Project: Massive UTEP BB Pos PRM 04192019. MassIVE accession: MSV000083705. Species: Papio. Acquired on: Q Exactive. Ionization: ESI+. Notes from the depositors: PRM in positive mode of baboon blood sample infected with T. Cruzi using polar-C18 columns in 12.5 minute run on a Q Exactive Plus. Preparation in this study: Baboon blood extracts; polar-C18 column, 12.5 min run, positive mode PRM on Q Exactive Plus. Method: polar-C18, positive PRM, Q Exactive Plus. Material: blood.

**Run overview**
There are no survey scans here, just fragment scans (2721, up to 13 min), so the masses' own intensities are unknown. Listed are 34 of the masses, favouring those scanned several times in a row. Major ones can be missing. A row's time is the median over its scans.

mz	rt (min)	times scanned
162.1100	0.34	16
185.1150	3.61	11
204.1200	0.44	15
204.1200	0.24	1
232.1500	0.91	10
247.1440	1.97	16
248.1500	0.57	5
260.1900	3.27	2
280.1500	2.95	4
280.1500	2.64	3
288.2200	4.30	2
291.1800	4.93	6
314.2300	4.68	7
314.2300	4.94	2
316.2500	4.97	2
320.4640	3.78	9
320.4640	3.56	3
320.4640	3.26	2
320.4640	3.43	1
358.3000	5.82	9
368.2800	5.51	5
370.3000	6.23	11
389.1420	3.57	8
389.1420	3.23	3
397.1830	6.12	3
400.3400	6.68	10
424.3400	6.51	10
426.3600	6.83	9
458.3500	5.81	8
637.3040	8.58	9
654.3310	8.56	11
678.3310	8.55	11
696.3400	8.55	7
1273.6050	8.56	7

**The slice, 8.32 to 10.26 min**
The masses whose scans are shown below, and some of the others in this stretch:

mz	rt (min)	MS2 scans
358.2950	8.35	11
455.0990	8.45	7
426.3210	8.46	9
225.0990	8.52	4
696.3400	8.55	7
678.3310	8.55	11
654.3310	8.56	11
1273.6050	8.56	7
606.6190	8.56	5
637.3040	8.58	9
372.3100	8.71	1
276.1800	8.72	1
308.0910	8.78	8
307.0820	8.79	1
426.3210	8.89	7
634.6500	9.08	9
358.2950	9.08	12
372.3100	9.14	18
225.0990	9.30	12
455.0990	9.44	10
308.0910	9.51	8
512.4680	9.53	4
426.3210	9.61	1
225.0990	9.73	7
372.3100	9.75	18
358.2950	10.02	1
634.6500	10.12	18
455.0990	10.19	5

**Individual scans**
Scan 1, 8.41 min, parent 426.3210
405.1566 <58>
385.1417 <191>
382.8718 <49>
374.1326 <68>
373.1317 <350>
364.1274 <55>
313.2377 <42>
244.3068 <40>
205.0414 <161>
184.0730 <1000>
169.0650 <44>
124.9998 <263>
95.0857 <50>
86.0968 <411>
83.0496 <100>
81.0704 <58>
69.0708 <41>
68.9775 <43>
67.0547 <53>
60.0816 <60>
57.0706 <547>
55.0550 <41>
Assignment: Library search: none. No confident formula. Small ions: 86.0968 C5H12N+, 81.0704 C6H9+, 67.0547 C5H7+, 60.0816 C3H10N+, 57.0706 C4H9+.

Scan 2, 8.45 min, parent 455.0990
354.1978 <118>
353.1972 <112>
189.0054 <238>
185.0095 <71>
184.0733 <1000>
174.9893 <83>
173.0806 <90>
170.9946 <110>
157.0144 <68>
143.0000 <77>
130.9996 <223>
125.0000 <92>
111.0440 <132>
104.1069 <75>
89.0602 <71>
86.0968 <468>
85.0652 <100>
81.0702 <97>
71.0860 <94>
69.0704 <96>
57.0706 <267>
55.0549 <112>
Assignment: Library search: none. No confident formula. Small ions: 104.1069 C5H14NO+, 89.0602 C4H9O2+, 86.0968 C5H12N+, 81.0702 C6H9+, 71.0860 C5H11+, 69.0704 C5H9+, 57.0706 C4H9+, 55.0549 C4H7+.

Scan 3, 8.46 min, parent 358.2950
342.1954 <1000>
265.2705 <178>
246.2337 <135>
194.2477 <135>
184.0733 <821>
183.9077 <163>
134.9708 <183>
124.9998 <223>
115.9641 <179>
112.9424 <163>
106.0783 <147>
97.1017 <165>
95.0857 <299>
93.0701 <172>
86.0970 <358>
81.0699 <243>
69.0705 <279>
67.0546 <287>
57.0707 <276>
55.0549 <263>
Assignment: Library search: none. No confident formula. Small ions: 97.1017 C7H13+, 95.0857 C7H11+, 93.0701 C7H9+, 86.0970 C5H12N+, 81.0699 C6H9+, 69.0705 C5H9+, 67.0546 C5H7+, 57.0707 C4H9+, 55.0549 C4H7+.

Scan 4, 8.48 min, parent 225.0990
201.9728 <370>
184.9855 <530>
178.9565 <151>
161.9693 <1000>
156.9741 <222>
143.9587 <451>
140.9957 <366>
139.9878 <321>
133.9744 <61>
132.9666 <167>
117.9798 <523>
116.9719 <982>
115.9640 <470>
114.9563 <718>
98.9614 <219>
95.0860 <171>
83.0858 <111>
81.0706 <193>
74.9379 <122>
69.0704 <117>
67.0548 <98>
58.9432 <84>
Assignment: Likely inorganic or metal-containing ion. This scan alone may not settle the call. Confidence 0.78.

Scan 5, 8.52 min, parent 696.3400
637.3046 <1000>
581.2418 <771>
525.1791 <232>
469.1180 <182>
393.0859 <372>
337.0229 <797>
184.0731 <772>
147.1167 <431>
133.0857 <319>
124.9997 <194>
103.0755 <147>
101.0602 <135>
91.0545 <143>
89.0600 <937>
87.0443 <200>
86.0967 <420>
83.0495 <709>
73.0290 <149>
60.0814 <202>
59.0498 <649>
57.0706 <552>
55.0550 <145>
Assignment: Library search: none. Ranked ion formulas (unconfirmed): C38H50NO11+, score 0.13. Small ions: 91.0545 C7H7+, 89.0600 C4H9O2+, 87.0443 C4H7O2+, 86.0967 C5H12N+, 73.0290 C3H5O2+, 60.0814 C3H10N+, 59.0498 C3H7O+, 57.0706 C4H9+, 55.0550 C4H7+.

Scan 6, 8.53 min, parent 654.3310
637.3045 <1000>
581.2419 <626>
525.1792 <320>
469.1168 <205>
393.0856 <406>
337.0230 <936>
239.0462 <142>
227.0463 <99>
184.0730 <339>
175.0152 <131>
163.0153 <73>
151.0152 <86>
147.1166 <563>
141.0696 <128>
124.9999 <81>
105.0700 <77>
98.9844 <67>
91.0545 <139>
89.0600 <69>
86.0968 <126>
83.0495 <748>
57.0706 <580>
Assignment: Ion formula probably C33H54NO8P2+. Confidence 0.79.
Peaks:
637.3045: C33H51O8P2+
581.2419: C29H43O8P2+
525.1792: C25H35O8P2+
469.1168: C21H27O8P2+
393.0856: C15H23O8P2+
227.0463: C10H12O4P+
175.0152: C6H8O4P+
163.0153: C5H8O4P+
151.0152: C4H8O4P+
147.1166: C11H15+
141.0696: C11H9+
124.9999: C2H6O4P+
105.0700: C8H9+
98.9844: H4O4P+
91.0545: C7H7+
83.0495: C5H7O+
57.0706: C4H9+

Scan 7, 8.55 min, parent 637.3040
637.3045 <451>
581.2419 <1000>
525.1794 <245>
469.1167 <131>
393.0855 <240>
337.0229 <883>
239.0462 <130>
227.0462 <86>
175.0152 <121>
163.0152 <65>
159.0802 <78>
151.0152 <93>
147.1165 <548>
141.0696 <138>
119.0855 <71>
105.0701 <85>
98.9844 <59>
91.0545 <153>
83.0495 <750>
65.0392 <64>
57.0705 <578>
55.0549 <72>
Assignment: Ion formula probably C33H51O8P2+. Confidence 0.66.
Peaks:
637.3045: C33H51O8P2+ precursor
581.2419: C29H43O8P2+
525.1794: C25H35O8P2+
469.1167: C21H27O8P2+
393.0855: C15H23O8P2+
227.0462: C10H12O4P+
175.0152: C6H8O4P+
163.0152: C5H8O4P+
159.0802: C11H11O+
151.0152: C4H8O4P+
147.1165: C11H15+
141.0696: C11H9+
119.0855: C9H11+
105.0701: C8H9+
98.9844: H4O4P+
91.0545: C7H7+
83.0495: C5H7O+
65.0392: C5H5+
57.0705: C4H9+
55.0549: C4H7+

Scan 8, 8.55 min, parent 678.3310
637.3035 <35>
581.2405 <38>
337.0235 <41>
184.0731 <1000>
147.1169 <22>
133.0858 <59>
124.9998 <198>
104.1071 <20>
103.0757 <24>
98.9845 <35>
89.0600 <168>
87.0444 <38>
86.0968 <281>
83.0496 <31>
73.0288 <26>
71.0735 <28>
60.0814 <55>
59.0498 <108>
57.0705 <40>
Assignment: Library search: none. No confident formula. Small ions: 89.0600 C4H9O2+, 86.0968 C5H12N+, 60.0814 C3H10N+, 59.0498 C3H7O+.

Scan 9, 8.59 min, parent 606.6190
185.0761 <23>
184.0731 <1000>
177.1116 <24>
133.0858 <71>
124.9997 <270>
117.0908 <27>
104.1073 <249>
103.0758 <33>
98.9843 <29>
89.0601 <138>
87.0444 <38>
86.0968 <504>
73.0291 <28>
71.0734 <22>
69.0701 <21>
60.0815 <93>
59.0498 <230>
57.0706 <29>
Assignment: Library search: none. No confident formula. Small ions: 104.1073 C5H14NO+, 89.0601 C4H9O2+, 86.0968 C5H12N+, 60.0815 C3H10N+, 59.0498 C3H7O+.

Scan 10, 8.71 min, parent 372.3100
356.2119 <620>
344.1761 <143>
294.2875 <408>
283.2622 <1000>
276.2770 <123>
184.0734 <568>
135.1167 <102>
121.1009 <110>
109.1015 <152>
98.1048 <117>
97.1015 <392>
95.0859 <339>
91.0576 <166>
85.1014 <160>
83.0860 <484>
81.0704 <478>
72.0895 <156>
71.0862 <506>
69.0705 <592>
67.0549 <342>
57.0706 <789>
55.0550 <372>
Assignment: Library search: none. No confident formula. Small ions: 109.1015 C8H13+, 97.1015 C7H13+, 95.0859 C7H11+, 85.1014 C6H13+, 83.0860 C6H11+, 81.0704 C6H9+, 71.0862 C5H11+, 69.0705 C5H9+, 67.0549 C5H7+, 57.0706 C4H9+, 55.0550 C4H7+.

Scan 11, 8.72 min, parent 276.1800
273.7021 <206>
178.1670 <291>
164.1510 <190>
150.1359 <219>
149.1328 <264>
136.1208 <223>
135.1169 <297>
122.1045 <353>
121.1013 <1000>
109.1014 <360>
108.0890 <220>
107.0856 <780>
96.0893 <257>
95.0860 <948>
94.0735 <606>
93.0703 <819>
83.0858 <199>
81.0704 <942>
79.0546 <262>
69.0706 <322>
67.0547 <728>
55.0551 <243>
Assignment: Ion formula probably C13H26NO5+. Confidence 0.53.
Peaks:
149.1328: C11H17+
135.1169: C10H15+
121.1013: C9H13+
109.1014: C8H13+
107.0856: C8H11+
95.0860: C7H11+
93.0703: C7H9+
83.0858: C6H11+
81.0704: C6H9+
79.0546: C6H7+
69.0706: C5H9+
67.0547: C5H7+
55.0551: C4H7+

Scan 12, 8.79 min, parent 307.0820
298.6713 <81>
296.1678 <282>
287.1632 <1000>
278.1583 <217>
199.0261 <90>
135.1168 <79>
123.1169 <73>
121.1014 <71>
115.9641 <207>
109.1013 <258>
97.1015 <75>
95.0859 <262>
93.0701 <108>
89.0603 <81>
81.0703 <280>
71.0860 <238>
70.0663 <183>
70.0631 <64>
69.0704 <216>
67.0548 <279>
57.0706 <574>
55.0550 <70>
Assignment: Ion formula probably C16H11N4O3+. This spectrum alone may not be enough to confirm it.

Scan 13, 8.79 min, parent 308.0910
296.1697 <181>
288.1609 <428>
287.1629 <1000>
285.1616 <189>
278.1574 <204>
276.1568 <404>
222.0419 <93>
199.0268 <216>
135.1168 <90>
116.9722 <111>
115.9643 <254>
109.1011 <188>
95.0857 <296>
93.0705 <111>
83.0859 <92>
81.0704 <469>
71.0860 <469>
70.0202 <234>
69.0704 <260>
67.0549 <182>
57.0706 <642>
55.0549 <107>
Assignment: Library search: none. No confident formula. Small ions: 95.0857 C7H11+, 93.0705 C7H9+, 83.0859 C6H11+, 81.0704 C6H9+, 71.0860 C5H11+, 69.0704 C5H9+, 67.0549 C5H7+, 57.0706 C4H9+, 55.0549 C4H7+.

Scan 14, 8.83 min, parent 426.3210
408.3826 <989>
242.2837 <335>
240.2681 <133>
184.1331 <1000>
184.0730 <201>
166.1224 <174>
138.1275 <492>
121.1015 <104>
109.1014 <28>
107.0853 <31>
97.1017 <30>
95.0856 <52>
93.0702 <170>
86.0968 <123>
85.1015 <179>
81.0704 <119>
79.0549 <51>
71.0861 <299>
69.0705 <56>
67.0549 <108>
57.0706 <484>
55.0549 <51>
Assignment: The ion is C24H44NO5+. This scan alone may not settle the call. Confidence 0.96.
Peaks:
242.2837: C16H36N+
240.2681: C16H34N+
184.1331: C10H18NO2+
166.1224: C10H16NO+
138.1275: C9H16N+
121.1015: C9H13+
95.0856: C7H11+
93.0702: C7H9+
86.0968: C5H12N+
85.1015: C6H13+
81.0704: C6H9+
79.0549: C6H7+
71.0861: C5H11+
69.0705: C5H9+
67.0549: C5H7+
57.0706: C4H9+
55.0549: C4H7+

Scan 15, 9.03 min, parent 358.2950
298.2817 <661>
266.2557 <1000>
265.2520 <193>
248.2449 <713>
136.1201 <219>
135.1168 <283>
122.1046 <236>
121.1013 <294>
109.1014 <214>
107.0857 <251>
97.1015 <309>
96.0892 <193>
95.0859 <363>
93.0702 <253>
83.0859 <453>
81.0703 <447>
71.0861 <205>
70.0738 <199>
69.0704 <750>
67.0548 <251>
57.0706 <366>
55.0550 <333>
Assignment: The ion is C20H40NO4+. This scan alone may not settle the call. Confidence 0.93.
Peaks:
265.2520: C18H33O+
135.1168: C10H15+
121.1013: C9H13+
109.1014: C8H13+
107.0857: C8H11+
97.1015: C7H13+
95.0859: C7H11+
93.0702: C7H9+
83.0859: C6H11+
81.0703: C6H9+
71.0861: C5H11+
69.0704: C5H9+
67.0548: C5H7+
57.0706: C4H9+
55.0550: C4H7+

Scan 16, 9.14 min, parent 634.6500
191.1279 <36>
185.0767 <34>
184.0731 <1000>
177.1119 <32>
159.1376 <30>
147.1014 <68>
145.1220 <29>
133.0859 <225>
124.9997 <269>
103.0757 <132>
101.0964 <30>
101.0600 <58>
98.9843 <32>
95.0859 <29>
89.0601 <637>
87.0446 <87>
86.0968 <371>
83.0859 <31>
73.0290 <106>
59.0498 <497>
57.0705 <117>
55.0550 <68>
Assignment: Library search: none. No confident formula. Small ions: 89.0601 C4H9O2+, 87.0446 C4H7O2+, 86.0968 C5H12N+, 73.0290 C3H5O2+, 59.0498 C3H7O+, 57.0705 C4H9+, 55.0550 C4H7+.

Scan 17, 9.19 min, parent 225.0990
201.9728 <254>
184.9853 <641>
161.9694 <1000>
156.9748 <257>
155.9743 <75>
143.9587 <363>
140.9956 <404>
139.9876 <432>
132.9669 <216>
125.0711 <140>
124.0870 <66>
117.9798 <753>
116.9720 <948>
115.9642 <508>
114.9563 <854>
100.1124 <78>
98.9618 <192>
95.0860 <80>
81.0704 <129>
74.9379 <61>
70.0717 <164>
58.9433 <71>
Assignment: Likely inorganic or metal-containing ion. This scan alone may not settle the call. Confidence 0.78.

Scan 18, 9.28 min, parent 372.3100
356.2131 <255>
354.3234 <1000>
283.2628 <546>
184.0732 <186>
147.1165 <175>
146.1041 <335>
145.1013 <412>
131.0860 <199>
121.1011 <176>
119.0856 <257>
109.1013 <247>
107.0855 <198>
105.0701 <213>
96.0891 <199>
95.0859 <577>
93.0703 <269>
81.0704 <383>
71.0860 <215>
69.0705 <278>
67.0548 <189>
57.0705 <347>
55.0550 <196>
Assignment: Ion formula probably C21H42NO4+. This scan alone may not settle the call. Confidence 0.76.
Peaks:
283.2628: C18H35O2+
147.1165: C11H15+
145.1013: C11H13+
131.0860: C10H11+
121.1011: C9H13+
119.0856: C9H11+
109.1013: C8H13+
107.0855: C8H11+
105.0701: C8H9+
95.0859: C7H11+
93.0703: C7H9+
81.0704: C6H9+
71.0860: C5H11+
69.0705: C5H9+
67.0548: C5H7+
57.0705: C4H9+
55.0550: C4H7+

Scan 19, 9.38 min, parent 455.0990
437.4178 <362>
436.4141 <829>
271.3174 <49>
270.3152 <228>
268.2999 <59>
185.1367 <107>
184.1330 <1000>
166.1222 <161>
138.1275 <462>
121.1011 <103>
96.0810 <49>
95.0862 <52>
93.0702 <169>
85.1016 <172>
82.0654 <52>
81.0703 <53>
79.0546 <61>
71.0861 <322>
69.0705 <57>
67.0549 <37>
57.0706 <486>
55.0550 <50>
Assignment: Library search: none. No confident formula. Small ions: 95.0862 C7H11+, 93.0702 C7H9+, 85.1016 C6H13+, 82.0654 C5H8N+, 81.0703 C6H9+, 79.0546 C6H7+, 71.0861 C5H11+, 69.0705 C5H9+, 57.0706 C4H9+, 55.0550 C4H7+.

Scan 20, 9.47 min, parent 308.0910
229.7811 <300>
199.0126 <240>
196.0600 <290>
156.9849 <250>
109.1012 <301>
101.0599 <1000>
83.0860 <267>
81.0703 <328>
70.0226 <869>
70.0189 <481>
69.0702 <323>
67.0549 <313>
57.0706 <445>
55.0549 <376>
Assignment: Ion formula probably C18H14NO4+. This scan alone may not settle the call.

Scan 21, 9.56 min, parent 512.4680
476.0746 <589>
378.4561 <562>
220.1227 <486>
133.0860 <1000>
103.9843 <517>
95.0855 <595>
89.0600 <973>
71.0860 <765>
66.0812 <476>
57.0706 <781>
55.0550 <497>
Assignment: Ion formula probably C31H62NO4+. Confidence 0.52.
Peaks:
95.0855: C7H11+
71.0860: C5H11+
57.0706: C4H9+
55.0550: C4H7+

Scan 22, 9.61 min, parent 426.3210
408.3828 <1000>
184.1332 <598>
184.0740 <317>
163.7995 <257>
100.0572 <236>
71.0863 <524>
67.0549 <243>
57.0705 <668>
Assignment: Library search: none. No confident formula. Small ions: 71.0863 C5H11+, 67.0549 C5H7+, 57.0705 C4H9+.

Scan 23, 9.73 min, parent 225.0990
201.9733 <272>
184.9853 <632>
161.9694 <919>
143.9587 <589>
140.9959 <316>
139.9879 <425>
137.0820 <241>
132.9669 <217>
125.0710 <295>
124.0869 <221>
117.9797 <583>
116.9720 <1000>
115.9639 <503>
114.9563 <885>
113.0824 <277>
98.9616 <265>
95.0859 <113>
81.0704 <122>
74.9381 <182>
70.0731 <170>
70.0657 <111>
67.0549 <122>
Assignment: Likely inorganic or metal-containing ion. This scan alone may not settle the call. Confidence 0.78.

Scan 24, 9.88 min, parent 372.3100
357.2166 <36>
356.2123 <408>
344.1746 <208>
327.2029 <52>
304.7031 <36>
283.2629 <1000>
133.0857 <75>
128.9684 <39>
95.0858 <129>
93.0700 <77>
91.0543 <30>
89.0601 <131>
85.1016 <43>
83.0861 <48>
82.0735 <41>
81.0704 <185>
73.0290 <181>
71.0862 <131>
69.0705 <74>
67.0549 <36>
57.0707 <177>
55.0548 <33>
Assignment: Ion formula probably C21H42NO4+. Confidence 0.63.
Peaks:
283.2629: C18H35O2+
95.0858: C7H11+
93.0700: C7H9+
85.1016: C6H13+
83.0861: C6H11+
81.0704: C6H9+
73.0290: C3H5O2+
71.0862: C5H11+
69.0705: C5H9+
57.0707: C4H9+

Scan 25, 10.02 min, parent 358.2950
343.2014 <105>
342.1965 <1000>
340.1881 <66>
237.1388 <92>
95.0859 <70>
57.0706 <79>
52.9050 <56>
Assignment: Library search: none. No confident formula. Small ions: 95.0859 C7H11+, 57.0706 C4H9+.

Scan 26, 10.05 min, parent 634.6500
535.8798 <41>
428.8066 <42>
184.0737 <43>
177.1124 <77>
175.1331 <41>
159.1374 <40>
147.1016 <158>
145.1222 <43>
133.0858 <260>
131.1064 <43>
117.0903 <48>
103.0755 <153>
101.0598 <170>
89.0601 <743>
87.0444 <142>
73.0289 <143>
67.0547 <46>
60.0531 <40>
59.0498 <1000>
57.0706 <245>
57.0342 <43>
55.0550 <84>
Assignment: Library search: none. No confident formula. Small ions: 89.0601 C4H9O2+, 87.0444 C4H7O2+, 73.0289 C3H5O2+, 59.0498 C3H7O+, 57.0706 C4H9+, 55.0550 C4H7+.

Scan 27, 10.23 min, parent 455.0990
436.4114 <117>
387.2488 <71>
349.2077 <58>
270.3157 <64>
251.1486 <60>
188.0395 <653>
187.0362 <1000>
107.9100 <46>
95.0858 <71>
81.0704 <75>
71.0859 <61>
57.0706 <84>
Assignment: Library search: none. No confident formula. Small ions: 95.0858 C7H11+, 81.0704 C6H9+, 71.0859 C5H11+, 57.0706 C4H9+.

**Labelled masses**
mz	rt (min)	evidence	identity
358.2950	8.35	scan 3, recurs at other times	unknown (perhaps background, or a peak's tail)
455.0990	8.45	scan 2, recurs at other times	unknown (perhaps background, or a peak's tail)
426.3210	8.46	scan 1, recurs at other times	unknown (perhaps background, or a peak's tail)
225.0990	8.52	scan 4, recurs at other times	probably an inorganic or metal-containing ion (perhaps background, or a peak's tail)
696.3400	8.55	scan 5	unknown
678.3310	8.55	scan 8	unknown
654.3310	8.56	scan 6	tentatively C33H54NO8P2+
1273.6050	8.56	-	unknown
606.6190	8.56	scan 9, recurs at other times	unknown (perhaps background, or a peak's tail)
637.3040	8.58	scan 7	tentatively C33H51O8P2+
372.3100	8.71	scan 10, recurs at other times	unknown (perhaps background, or a peak's tail)
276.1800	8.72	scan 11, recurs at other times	tentatively C13H26NO5+ (perhaps background, or a peak's tail)
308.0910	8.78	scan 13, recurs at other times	unknown (perhaps background, or a peak's tail)
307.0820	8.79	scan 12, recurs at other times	tentatively C16H11N4O3+ (perhaps background, or a peak's tail)
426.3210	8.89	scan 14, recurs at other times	probably C24H44NO5+ (perhaps background, or a peak's tail)
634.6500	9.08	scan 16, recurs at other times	unknown (perhaps background, or a peak's tail)
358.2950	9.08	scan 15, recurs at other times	probably C20H40NO4+ (perhaps background, or a peak's tail)
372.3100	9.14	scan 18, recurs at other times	tentatively C21H42NO4+ (perhaps background, or a peak's tail)
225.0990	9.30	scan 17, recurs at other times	probably an inorganic or metal-containing ion (perhaps background, or a peak's tail)
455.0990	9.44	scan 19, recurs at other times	unknown (perhaps background, or a peak's tail)
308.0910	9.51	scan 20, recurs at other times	tentatively C18H14NO4+ (perhaps background, or a peak's tail)
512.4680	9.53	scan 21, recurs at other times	tentatively C31H62NO4+ (perhaps background, or a peak's tail)
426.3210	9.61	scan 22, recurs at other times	unknown (perhaps background, or a peak's tail)
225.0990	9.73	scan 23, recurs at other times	probably an inorganic or metal-containing ion (perhaps background, or a peak's tail)
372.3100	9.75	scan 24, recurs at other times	tentatively C21H42NO4+ (perhaps background, or a peak's tail)
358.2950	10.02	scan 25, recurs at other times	unknown (perhaps background, or a peak's tail)
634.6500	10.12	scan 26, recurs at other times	unknown (perhaps background, or a peak's tail)
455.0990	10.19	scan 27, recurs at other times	unknown (perhaps background, or a peak's tail)